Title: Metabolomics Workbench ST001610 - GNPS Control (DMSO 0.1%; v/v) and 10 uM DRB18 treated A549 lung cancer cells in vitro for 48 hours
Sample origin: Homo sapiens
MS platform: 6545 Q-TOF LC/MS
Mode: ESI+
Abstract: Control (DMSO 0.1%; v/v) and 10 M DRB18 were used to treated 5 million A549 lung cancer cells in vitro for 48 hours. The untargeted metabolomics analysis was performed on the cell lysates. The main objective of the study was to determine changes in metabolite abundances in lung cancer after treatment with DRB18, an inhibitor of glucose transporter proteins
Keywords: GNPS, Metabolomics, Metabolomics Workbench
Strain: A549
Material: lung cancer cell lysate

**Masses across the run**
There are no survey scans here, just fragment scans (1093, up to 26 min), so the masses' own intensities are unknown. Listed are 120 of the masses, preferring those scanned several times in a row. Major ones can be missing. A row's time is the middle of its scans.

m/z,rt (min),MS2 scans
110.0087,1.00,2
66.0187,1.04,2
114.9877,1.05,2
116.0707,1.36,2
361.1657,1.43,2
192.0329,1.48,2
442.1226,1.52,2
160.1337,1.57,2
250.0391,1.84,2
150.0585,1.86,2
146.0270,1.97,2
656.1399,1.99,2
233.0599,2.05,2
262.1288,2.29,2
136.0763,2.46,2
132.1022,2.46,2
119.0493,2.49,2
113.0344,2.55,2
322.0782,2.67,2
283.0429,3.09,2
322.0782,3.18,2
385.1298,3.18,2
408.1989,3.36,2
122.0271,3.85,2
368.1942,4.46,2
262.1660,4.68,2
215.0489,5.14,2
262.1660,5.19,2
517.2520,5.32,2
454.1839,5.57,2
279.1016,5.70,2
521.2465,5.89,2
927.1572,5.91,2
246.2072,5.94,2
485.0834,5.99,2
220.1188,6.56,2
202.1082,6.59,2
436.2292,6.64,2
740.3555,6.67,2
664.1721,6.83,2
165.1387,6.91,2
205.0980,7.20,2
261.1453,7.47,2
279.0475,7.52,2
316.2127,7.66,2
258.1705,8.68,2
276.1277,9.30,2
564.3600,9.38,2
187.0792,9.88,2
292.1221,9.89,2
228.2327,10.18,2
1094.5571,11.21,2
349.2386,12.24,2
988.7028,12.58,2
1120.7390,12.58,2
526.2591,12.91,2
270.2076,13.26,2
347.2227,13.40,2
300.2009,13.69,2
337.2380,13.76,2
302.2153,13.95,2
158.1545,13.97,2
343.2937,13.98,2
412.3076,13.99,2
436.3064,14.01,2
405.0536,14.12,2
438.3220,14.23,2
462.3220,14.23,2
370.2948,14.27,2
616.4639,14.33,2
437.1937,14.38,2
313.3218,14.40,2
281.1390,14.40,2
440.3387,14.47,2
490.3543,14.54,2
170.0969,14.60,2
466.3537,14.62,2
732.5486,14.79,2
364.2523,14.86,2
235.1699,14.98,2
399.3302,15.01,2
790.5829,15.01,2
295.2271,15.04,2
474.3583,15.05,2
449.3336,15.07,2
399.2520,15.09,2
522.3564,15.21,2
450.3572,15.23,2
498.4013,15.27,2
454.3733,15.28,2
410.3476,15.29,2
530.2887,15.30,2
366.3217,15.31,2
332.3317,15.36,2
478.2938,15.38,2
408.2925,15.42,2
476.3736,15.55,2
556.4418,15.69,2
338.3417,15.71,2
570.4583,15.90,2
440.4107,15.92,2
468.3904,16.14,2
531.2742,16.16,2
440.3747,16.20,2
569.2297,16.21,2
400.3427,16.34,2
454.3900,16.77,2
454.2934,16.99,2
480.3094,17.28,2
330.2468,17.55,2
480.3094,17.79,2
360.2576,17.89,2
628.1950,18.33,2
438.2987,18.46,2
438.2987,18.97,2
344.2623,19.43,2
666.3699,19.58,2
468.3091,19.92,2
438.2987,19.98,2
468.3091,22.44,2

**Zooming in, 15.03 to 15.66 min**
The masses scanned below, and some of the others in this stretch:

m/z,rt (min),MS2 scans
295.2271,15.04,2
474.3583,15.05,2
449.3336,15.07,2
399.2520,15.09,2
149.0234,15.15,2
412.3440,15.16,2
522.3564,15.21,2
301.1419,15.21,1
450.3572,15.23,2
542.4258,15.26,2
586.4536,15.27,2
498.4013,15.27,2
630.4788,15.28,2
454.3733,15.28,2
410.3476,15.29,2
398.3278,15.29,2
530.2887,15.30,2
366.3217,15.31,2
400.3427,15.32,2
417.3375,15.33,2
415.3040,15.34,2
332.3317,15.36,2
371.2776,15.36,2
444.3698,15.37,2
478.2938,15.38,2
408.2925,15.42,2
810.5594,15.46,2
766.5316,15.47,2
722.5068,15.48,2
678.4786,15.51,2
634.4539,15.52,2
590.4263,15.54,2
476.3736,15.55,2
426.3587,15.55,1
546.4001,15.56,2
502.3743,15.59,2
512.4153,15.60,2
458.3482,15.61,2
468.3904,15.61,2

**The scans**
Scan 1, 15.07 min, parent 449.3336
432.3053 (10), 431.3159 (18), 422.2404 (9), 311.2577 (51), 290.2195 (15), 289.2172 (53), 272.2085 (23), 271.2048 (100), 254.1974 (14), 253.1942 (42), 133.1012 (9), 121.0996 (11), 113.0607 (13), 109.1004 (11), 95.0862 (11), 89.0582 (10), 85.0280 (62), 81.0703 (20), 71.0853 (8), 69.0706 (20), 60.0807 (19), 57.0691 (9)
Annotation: Losses from the precursor: NH3 to 432.3053. Ranked ion formulas (unconfirmed): C21H45N4O6+ 0.70. The first would be C21H44N4O6 as [M+H]+. If C21H45N4O6+: assigned ions: 432.3053 C21H42N3O6+, 311.2577 C19H35O3+, 289.2172 C19H29O2+, 271.2048 C19H27O+, 133.1012 C10H13+, 109.1004 C8H13+, 95.0862 C7H11+, 85.0280 C4H5O2+, 81.0703 C6H9+, 71.0853 C5H11+, 69.0706 C5H9+, 60.0807 C3H10N+, 57.0691 C4H9+. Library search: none.

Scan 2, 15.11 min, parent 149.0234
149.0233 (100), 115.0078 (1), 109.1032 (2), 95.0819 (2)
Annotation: Best ion formula, uncertain: C8H5O3+. Possibly formed in the source.

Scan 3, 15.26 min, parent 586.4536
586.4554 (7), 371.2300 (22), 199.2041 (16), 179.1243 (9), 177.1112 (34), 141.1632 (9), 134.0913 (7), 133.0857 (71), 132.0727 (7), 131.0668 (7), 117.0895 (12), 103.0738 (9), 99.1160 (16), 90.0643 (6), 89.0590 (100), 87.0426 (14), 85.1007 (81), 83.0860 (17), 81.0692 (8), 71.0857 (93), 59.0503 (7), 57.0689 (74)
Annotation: Tentatively CCCCCCCCCCCOCCOCCOCCOCCOCCOCCOCCOCCOCCO or a related isomer (C29H60O10, [M+NH4]+). (p = 0.59). Class: Organooxygen compounds.
Peak formulas, by exact mass:
57.0689: C4H9+
71.0857: C5H11+
81.0692: C6H9+
83.0860: C6H11+
85.1007: C6H13+
89.0590: C4H9O2+
99.1160: C7H15+
133.0857: C6H13O3+
141.1632: C10H21+
177.1112: C8H17O4+
586.4554: precursor

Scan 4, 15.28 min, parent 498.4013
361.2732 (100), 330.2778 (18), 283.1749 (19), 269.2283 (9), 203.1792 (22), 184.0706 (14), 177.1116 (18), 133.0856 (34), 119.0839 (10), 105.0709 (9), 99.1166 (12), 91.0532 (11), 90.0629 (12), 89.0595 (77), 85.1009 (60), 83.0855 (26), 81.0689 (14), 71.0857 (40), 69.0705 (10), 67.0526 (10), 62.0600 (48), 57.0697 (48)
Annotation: The ion is C25H56NO8+. This scan alone may not settle the call. (p = 0.97).
Peak formulas, by exact mass:
57.0697: C4H9+
69.0705: C5H9+
71.0857: C5H11+
81.0689: C6H9+
83.0855: C6H11+
85.1009: C6H13+
89.0595: C4H9O2+
99.1166: C7H15+
133.0856: C6H13O3+
177.1116: C8H17O4+
203.1792: C15H23+
283.1749: C12H27O7+

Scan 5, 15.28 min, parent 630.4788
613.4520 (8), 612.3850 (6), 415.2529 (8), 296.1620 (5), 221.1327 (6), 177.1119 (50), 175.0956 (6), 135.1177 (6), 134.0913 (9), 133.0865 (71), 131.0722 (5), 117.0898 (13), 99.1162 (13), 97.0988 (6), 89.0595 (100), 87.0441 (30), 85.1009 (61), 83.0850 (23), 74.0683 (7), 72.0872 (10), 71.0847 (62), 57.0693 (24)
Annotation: Tentatively CCCCCCCCCCCOCCOCCOCCOCCOCCOCCOCCOCCOCCOCCO or a related isomer (C31H64O11, [M+NH4]+). (p = 0.57). Class: Organooxygen compounds.
Peak formulas, by exact mass:
57.0693: C4H9+
71.0847: C5H11+
83.0850: C6H11+
85.1009: C6H13+
87.0441: C4H7O2+
89.0595: C4H9O2+
99.1162: C7H15+
133.0865: C6H13O3+
135.1177: C10H15+
175.0956: C8H15O4+
177.1119: C8H17O4+
221.1327: C17H17+
415.2529: C18H39O10+
613.4520: C31H65O11+ (loss of NH3)

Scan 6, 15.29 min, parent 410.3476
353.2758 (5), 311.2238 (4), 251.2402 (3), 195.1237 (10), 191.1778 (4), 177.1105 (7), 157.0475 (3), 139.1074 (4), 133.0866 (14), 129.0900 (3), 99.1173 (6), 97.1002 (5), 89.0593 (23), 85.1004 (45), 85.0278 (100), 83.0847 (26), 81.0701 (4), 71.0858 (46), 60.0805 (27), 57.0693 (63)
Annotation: Small ions: 133.0866 C6H13O3+, 99.1173 C7H15+, 89.0593 C4H9O2+, 85.1004 C6H13+, 85.0278 C4H5O2+, 83.0847 C6H11+, 71.0858 C5H11+, 60.0805 C3H10N+, 57.0693 C4H9+. Often a marker: 89.0593 (polyethylene glycol unit), 85.0278 (the acylcarnitine marker); isomers are possible. Formula: undetermined. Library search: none.

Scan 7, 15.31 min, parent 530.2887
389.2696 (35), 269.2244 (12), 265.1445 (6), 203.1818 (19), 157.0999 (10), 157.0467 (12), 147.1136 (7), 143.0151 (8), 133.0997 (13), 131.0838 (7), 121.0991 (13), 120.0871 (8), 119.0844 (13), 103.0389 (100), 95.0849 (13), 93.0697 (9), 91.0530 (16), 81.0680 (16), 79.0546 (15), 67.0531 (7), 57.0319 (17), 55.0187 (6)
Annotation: Losses from the precursor: C2H8NO4P to 389.2696. Small ions: 103.0389 C4H7O3+, 95.0849 C7H11+, 93.0697 C7H9+, 79.0546 C6H7+. Formula: undetermined. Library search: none.

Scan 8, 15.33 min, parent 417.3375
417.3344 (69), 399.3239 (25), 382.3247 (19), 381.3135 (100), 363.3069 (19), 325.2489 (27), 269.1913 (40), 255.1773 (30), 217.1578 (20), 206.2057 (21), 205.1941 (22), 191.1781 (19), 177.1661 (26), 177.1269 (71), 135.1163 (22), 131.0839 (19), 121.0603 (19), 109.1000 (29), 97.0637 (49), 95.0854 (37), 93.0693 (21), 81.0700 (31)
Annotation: The ion is C27H45O3+. (p = 0.99). Class: Steroids and steroid derivatives.
Structure candidates for C27H44O3 [M+H]+, most likely first:
Secalciferol, C=C1CCC(O)CC1=CC=C1CCCC2(C)C1CCC2C(C)CCC(O)C(C)(C)O, p=0.27
epoxy-7alpha-hydroxycholesterol, CC(CCC1OC1(C)C)C1CCC2C3C(O)C=C4CC(O)CCC4(C)C3CCC12C, p=0.18
Calcitriol, C=C1C(=CC=C2CCCC3(C)C2CCC3C(C)CCCC(C)(C)O)CC(O)CC1O, p=0.17
Tacalcitol, C=C1C(=CC=C2CCCC3(C)C2CCC3C(C)CCC(O)C(C)C)CC(O)CC1O, p=0.12
C=C1CCC(O)C(O)C1=CC=C1CCCC2(C)C1CCC2C(C)CCCC(C)(C)O, p=0.05
other, p=0.21
Peak formulas, by exact mass:
81.0700: C6H9+
93.0693: C7H9+
95.0854: C7H11+
135.1163: C10H15+
177.1269: C12H17O+
205.1941: C15H25+
217.1578: C15H21O+
381.3135: C27H41O+ (loss of 2 H2O)
382.3247: C27H42O+•
399.3239: C27H43O2+ (loss of H2O)
417.3344: precursor

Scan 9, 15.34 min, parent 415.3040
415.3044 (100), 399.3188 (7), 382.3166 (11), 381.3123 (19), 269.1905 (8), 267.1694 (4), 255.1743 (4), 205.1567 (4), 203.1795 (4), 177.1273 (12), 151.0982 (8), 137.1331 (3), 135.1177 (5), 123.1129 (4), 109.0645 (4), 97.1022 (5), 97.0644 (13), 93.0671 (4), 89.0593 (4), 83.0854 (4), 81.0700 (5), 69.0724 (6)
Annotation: Small ions: 137.1331 C10H17+, 89.0593 C4H9O2+, 83.0854 C6H11+, 81.0700 C6H9+. Often a marker: 89.0593 (polyethylene glycol unit); isomers are possible. Formula: undetermined. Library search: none.

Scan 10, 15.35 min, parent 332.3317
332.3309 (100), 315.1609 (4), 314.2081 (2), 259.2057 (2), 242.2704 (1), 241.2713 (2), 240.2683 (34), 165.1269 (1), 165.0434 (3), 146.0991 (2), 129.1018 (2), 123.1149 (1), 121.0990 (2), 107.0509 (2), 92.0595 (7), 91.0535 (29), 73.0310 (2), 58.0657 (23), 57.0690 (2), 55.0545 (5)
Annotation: Tentatively Benzyl-dimethyl-tetradecylammonium, CCCCCCCCCCCCCC[N+](C)(C)Cc1ccccc1 or a related isomer (C23H42N, [M]+). This spectrum alone may not be enough to confirm it. (p = 0.57).
Peak formulas, by exact mass:
55.0545: C4H7+
57.0690: C4H9+
58.0657: C3H8N+
91.0535: C7H7+
240.2683: C16H34N+ (loss of C7H8)
332.3309: precursor

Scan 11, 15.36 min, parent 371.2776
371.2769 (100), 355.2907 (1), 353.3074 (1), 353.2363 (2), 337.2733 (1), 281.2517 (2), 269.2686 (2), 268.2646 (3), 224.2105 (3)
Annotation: The ion is C19H40NaO5+. This ion alone may not settle the call.

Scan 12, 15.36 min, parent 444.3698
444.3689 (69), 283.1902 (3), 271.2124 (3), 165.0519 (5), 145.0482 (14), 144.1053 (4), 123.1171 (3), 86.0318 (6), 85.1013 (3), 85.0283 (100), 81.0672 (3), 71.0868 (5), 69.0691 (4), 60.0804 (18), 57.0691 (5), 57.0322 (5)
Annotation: acylcarnitine; CAR 18:0;O; C25H49NO5; [M+H]+.
Peak formulas, by exact mass:
57.0691: C4H9+
60.0804: C3H10N+
85.0283: C4H5O2+
444.3689: precursor

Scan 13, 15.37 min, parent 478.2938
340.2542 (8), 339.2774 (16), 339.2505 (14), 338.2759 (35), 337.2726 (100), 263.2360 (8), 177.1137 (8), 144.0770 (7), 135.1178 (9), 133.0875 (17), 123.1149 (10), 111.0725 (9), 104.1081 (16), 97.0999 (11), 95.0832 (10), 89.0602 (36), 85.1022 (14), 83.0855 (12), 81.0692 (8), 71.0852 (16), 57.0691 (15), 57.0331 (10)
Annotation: [M+H]+ of LPE 18:2, C23H44NO7P (rule-based lipid annotation).
Peak formulas, by exact mass:
57.0331: C3H5O+
57.0691: C4H9+
71.0852: C5H11+
81.0692: C6H9+
83.0855: C6H11+
89.0602: C4H9O2+
263.2360: C18H31O+
337.2726: C21H37O3+ (loss of C2H8NO4P)

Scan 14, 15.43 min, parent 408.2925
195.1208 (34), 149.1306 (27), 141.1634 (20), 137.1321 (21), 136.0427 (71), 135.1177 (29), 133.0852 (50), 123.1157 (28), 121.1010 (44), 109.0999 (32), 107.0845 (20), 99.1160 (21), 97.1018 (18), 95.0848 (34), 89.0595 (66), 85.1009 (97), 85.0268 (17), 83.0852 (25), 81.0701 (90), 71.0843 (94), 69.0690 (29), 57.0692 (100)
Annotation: Best ion formula, uncertain: C24H42NO2S+. (p = 0.65).
Structure candidates for C24H41NO2S [M+H]+, most likely first:
COC(=O)C(CS)NCC=C(C)CCC=C(C)CCC=C(C)CCC=C(C)C, p=0.07
COCCNC(=S)OCC=C(C)CCC=C(C)CCC=C(C)CCC=C(C)C, p=0.06
COC(=O)C(N)CSCC=C(C)CCC=C(C)CCC=C(C)CCC=C(C)C, p=0.04
other, p=0.83
Peak formulas, by exact mass:
57.0692: C4H9+
69.0690: C5H9+
81.0701: C6H9+
83.0852: C6H11+
85.1009: C6H13+
95.0848: C7H11+
97.1018: C7H13+
99.1160: C7H15+
107.0845: C8H11+
121.1010: C9H13+
135.1177: C10H15+
136.0427: C4H10NO2S+
137.1321: C10H17+
141.1634: C10H21+
195.1208: C12H19S+

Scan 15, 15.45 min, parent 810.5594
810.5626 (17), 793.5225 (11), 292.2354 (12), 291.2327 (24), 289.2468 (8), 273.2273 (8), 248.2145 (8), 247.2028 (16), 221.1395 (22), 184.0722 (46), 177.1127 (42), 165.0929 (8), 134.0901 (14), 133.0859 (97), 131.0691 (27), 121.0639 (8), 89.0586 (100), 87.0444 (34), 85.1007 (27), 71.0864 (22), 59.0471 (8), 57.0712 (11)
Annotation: Small ions: 133.0859 C6H13O3+, 87.0444 C4H7O2+, 85.1007 C6H13+. Often a marker: 133.0859 (polyethylene glycol unit); isomers are possible. Formula: undetermined. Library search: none.

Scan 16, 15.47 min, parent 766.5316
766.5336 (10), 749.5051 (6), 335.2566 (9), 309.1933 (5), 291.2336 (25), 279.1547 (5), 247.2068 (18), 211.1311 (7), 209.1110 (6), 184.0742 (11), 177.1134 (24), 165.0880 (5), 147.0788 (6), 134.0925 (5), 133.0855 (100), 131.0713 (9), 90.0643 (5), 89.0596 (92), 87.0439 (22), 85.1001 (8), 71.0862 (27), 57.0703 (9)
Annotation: Tentatively CCCCCCCCCc1ccc(OCCOCCOCCOCCOCCOCCOCCOCCOCCOCCOCCOCCO)cc1 or a related isomer (C39H72O13, [M+NH4]+). (p = 0.52).
Structure candidates for C39H72O13 [M+NH4]+, most likely first:
CCCCCCCCCc1ccc(OCCOCCOCCOCCOCCOCCOCCOCCOCCOCCOCCOCCO)cc1, p=0.33
CCCCCCC(C)(C)c1ccc(OCCOCCOCCOCCOCCOCCOCCOCCOCCOCCOCCOCCO)cc1, p=0.04
other, p=0.63
Peak formulas, by exact mass:
57.0703: C4H9+
71.0862: C5H11+
87.0439: C4H7O2+
89.0596: C4H9O2+
133.0855: C6H13O3+
247.2068: C17H27O+
335.2566: C21H35O3+
749.5051: C39H73O13+ (loss of NH3)
766.5336: precursor

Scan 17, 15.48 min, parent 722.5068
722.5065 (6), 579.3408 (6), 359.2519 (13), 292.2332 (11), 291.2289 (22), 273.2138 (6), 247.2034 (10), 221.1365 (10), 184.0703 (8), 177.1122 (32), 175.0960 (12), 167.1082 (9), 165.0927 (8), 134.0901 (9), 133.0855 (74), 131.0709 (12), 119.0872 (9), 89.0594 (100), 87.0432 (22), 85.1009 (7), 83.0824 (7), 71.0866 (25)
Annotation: Tentatively CCCCCCCCCc1ccc(OCCOCCOCCOCCOCCOCCOCCOCCOCCOCCOCCO)cc1 or a related isomer (C37H68O12, [M+NH4]+). This scan alone may not settle the call. (p = 0.52).
Structure candidates for C37H68O12 [M+NH4]+, most likely first:
CCCCCCCCCc1ccc(OCCOCCOCCOCCOCCOCCOCCOCCOCCOCCOCCO)cc1, p=0.33
CCCCCCC(C)(C)c1ccc(OCCOCCOCCOCCOCCOCCOCCOCCOCCOCCOCCO)cc1, p=0.10
CCC(C)CCC(CC)c1ccc(OCCOCCOCCOCCOCCOCCOCCOCCOCCOCCOCCO)cc1, p=0.05
other, p=0.52
Peak formulas, by exact mass:
85.1009: C6H13+
87.0432: C4H7O2+
89.0594: C4H9O2+
131.0709: C6H11O3+
133.0855: C6H13O3+
175.0960: C8H15O4+
177.1122: C8H17O4+
722.5065: precursor

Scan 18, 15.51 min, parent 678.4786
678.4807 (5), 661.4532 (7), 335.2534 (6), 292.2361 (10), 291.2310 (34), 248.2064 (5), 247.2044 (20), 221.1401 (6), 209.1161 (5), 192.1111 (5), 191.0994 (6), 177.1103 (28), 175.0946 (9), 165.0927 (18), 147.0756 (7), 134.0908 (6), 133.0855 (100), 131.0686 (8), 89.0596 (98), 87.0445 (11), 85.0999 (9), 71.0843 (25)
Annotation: Likely formula C35H64O11 ([M+NH4]+, ion C35H68NO11+). (p = 0.94).
Structure candidates for C35H64O11 [M+NH4]+, most likely first:
CCCCCCCCCc1ccc(OCCOCCOCCOCCOCCOCCOCCOCCOCCOCCO)cc1, p=0.29
CCCCCCC(C)(C)c1ccc(OCCOCCOCCOCCOCCOCCOCCOCCOCCOCCO)cc1, p=0.14
CC(C)C(C)CC(C)(C)c1ccc(OCCOCCOCCOCCOCCOCCOCCOCCOCCOCCO)cc1, p=0.06
CC(C)CCCCCCc1ccc(OCCOCCOCCOCCOCCOCCOCCOCCOCCOCCO)cc1, p=0.03
other, p=0.48
Peak formulas, by exact mass:
87.0445: C4H7O2+
89.0596: C4H9O2+
133.0855: C6H13O3+
209.1161: C12H17O3+
247.2044: C17H27O+
291.2310: C19H31O2+
661.4532: C35H65O11+ (loss of NH3)
678.4807: precursor

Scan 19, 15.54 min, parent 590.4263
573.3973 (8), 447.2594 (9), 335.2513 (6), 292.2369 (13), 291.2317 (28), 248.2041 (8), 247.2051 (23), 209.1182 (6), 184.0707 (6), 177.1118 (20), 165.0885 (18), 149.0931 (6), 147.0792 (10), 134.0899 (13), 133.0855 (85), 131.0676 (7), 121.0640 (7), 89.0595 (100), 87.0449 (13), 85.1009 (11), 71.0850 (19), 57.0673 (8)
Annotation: Tentatively CCCCCCCCCc1ccc(OCCOCCOCCOCCOCCOCCOCCOCCO)cc1 or a related isomer (C31H56O9, [M+NH4]+). (p = 0.52). Class: Phenol ethers.
Structure candidates for C31H56O9 [M+NH4]+, most likely first:
CCCCCCCCCc1ccc(OCCOCCOCCOCCOCCOCCOCCOCCO)cc1, p=0.42
CCCCCCC(C)(C)c1ccc(OCCOCCOCCOCCOCCOCCOCCOCCO)cc1, p=0.07
CCC(C)CCC(CC)c1ccc(OCCOCCOCCOCCOCCOCCOCCOCCO)cc1, p=0.03
other, p=0.48
Peak formulas, by exact mass:
71.0850: C5H11+
85.1009: C6H13+
87.0449: C4H7O2+
121.0640: C8H9O+
209.1182: C12H17O3+
247.2051: C17H27O+
291.2317: C19H31O2+
447.2594: C22H39O9+ (loss of C9H21N)
573.3973: C31H57O9+ (loss of NH3)

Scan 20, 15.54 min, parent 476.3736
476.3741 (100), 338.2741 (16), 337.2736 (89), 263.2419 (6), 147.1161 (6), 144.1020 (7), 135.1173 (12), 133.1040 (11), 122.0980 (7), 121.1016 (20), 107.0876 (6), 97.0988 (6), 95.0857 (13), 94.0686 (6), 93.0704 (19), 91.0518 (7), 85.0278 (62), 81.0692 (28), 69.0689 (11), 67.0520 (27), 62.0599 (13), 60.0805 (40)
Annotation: Best ion formula, uncertain: C29H50NO4+. (p = 0.88). Class: Fatty Acyls.
Peak formulas, by exact mass:
60.0805: C3H10N+
62.0599: C2H8NO+
69.0689: C5H9+
81.0692: C6H9+
85.0278: C4H5O2+
93.0704: C7H9+
95.0857: C7H11+
121.1016: C9H13+
135.1173: C10H15+
144.1020: C7H14NO2+
147.1161: C11H15+
337.2736: C21H37O3+ (loss of C8H13NO)
476.3741: precursor

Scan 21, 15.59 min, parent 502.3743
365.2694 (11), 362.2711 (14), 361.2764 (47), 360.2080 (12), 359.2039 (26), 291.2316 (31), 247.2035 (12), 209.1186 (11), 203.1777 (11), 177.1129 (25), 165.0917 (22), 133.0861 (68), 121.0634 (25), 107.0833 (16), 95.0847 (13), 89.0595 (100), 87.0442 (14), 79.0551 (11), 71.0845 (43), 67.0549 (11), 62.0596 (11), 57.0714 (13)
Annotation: [M+NH4]+ of C27H48O7; best candidate, uncertain: CCCCCCCCCc1ccc(OCCOCCOCCOCCOCCOCCO)cc1. (p = 0.67). Class: Phenol ethers.
Structure candidates for C27H48O7 [M+NH4]+, most likely first:
CCCCCCCCCc1ccc(OCCOCCOCCOCCOCCOCCO)cc1, p=0.67
CCCCCCCCCc1ccccc1OCCOCCOCCOCCOCCOCCO, p=0.06
CCCCCCC(C)(C)c1ccc(OCCOCCOCCOCCOCCOCCO)cc1, p=0.03
other, p=0.24
Peak formulas, by exact mass:
67.0549: C5H7+
79.0551: C6H7+
87.0442: C4H7O2+
95.0847: C7H11+
165.0917: C10H13O2+

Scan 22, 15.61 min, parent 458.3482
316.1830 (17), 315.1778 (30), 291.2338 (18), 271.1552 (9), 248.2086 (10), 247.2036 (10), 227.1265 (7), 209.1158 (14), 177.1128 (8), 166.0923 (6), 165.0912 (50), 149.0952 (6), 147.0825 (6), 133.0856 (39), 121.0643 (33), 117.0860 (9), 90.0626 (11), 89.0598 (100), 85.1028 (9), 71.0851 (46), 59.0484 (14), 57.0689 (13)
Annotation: Tentatively CCCCCCCCCc1ccc(OCCOCCOCCOCCOCCO)cc1 or a related isomer (C25H44O6, [M+NH4]+). (p = 0.51).
Structure candidates for C25H44O6 [M+NH4]+, most likely first:
CCCCCCCCCc1ccc(OCCOCCOCCOCCOCCO)cc1, p=0.17
CCCCCCC(C)(C)c1ccc(OCCOCCOCCOCCOCCO)cc1, p=0.13
other, p=0.70
Peak formulas, by exact mass:
57.0689: C4H9+
59.0484: C3H7O+
71.0851: C5H11+
121.0643: C8H9O+
149.0952: C10H13O+
165.0912: C10H13O2+
227.1265: C12H19O4+
271.1552: C14H23O5+ (loss of C11H25NO)

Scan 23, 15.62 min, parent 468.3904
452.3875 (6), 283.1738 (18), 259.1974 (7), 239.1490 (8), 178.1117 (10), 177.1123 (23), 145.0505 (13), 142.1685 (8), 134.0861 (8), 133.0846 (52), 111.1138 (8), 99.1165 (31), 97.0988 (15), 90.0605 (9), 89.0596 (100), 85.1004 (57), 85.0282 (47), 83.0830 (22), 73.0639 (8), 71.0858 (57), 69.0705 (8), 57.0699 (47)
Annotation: Tentatively Hexaethylene glycol monododecyl ether, CCCCCCCCCCCCOCCOCCOCCOCCOCCOCCO or a related isomer (C24H50O7, [M+NH4]+). (p = 0.52). Class: Organooxygen compounds.
Structure candidates for C24H50O7 [M+NH4]+, most likely first:
Hexaethylene glycol monododecyl ether, CCCCCCCCCCCCOCCOCCOCCOCCOCCOCCO, p=0.33
other, p=0.67
Peak formulas, by exact mass:
57.0699: C4H9+
69.0705: C5H9+
71.0858: C5H11+
73.0639: C4H9O+
85.0282: C4H5O2+
85.1004: C6H13+
99.1165: C7H15+
239.1490: C10H23O6+
283.1738: C12H27O7+ (loss of C12H27N)

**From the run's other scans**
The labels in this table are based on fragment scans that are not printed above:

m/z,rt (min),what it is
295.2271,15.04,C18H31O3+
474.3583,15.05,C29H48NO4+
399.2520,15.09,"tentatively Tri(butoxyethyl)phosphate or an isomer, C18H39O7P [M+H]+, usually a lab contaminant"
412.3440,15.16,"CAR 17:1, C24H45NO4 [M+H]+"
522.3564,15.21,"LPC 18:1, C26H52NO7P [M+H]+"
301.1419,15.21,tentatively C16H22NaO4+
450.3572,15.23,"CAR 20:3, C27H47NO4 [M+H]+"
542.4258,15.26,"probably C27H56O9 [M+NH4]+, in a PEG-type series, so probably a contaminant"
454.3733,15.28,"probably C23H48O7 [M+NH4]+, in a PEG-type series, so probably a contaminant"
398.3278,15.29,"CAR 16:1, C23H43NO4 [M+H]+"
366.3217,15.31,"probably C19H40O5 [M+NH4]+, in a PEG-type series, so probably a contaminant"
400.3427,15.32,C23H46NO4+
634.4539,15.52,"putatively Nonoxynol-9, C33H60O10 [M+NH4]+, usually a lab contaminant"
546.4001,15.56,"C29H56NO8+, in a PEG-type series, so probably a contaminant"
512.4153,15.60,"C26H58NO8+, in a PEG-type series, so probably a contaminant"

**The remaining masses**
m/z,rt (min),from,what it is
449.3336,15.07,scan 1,unassigned
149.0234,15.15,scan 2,tentatively C8H5O3+
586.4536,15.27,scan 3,"tentatively CCCCCCCCCCCOCCOCCOCCOCCOCCOCCOCCOCCOCCO or an isomer, C29H60O10 [M+NH4]+, usually a lab contaminant"
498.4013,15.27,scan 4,"probably C25H56NO8+, in a PEG-type series, so probably a contaminant"
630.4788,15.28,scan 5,"tentatively CCCCCCCCCCCOCCOCCOCCOCCOCCOCCOCCOCCOCCOCCO or an isomer, C31H64O11 [M+NH4]+, usually a lab contaminant"
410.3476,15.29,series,"probably an ethoxylated polymer, in a series with steps of C2H4O"
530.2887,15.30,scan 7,unassigned
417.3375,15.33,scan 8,C27H45O3+
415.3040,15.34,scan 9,unassigned
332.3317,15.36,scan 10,"tentatively Benzyl-dimethyl-tetradecylammonium or an isomer, C23H42N [M]+, usually a lab contaminant"
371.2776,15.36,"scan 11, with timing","probably [M+Na]+ of the molecule that gives 366.3217 (C19H40O5), in a PEG-type series, so probably a contaminant"
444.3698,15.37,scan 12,"CAR 18:0;O, C25H49NO5 [M+H]+"
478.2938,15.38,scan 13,"LPE 18:2, C23H44NO7P [M+H]+"
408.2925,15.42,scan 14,tentatively C24H42NO2S+
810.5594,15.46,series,"probably an ethoxylated polymer, in a series with steps of C2H4O"
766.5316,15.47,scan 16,"tentatively CCCCCCCCCc1ccc(OCCOCCOCCOCCOCCOCCOCCOCCOCCOCCOCCOCCO)cc1 or an isomer, C39H72O13 [M+NH4]+, usually a lab contaminant"
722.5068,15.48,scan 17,"tentatively CCCCCCCCCc1ccc(OCCOCCOCCOCCOCCOCCOCCOCCOCCOCCOCCO)cc1 or an isomer, C37H68O12 [M+NH4]+, usually a lab contaminant"
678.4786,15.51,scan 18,"probably C35H64O11 [M+NH4]+, in a PEG-type series, so probably a contaminant"
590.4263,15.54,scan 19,"tentatively CCCCCCCCCc1ccc(OCCOCCOCCOCCOCCOCCOCCOCCO)cc1 or an isomer, C31H56O9 [M+NH4]+, usually a lab contaminant"
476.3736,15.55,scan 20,tentatively C29H50NO4+
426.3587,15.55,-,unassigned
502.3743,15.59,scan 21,"tentatively CCCCCCCCCc1ccc(OCCOCCOCCOCCOCCOCCO)cc1, C27H48O7 [M+NH4]+, usually a lab contaminant"
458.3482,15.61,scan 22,"tentatively CCCCCCCCCc1ccc(OCCOCCOCCOCCOCCO)cc1 or an isomer, C25H44O6 [M+NH4]+, usually a lab contaminant"
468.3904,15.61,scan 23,"tentatively Hexaethylene glycol monododecyl ether or an isomer, C24H50O7 [M+NH4]+, usually a lab contaminant"

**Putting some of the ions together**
- At 15.31 min, 2 masses probably come from one molecule, C19H40O5, in a PEG-type series, so probably a contaminant: 366.3217 [M+NH4]+ and 371.2776 [M+Na]+.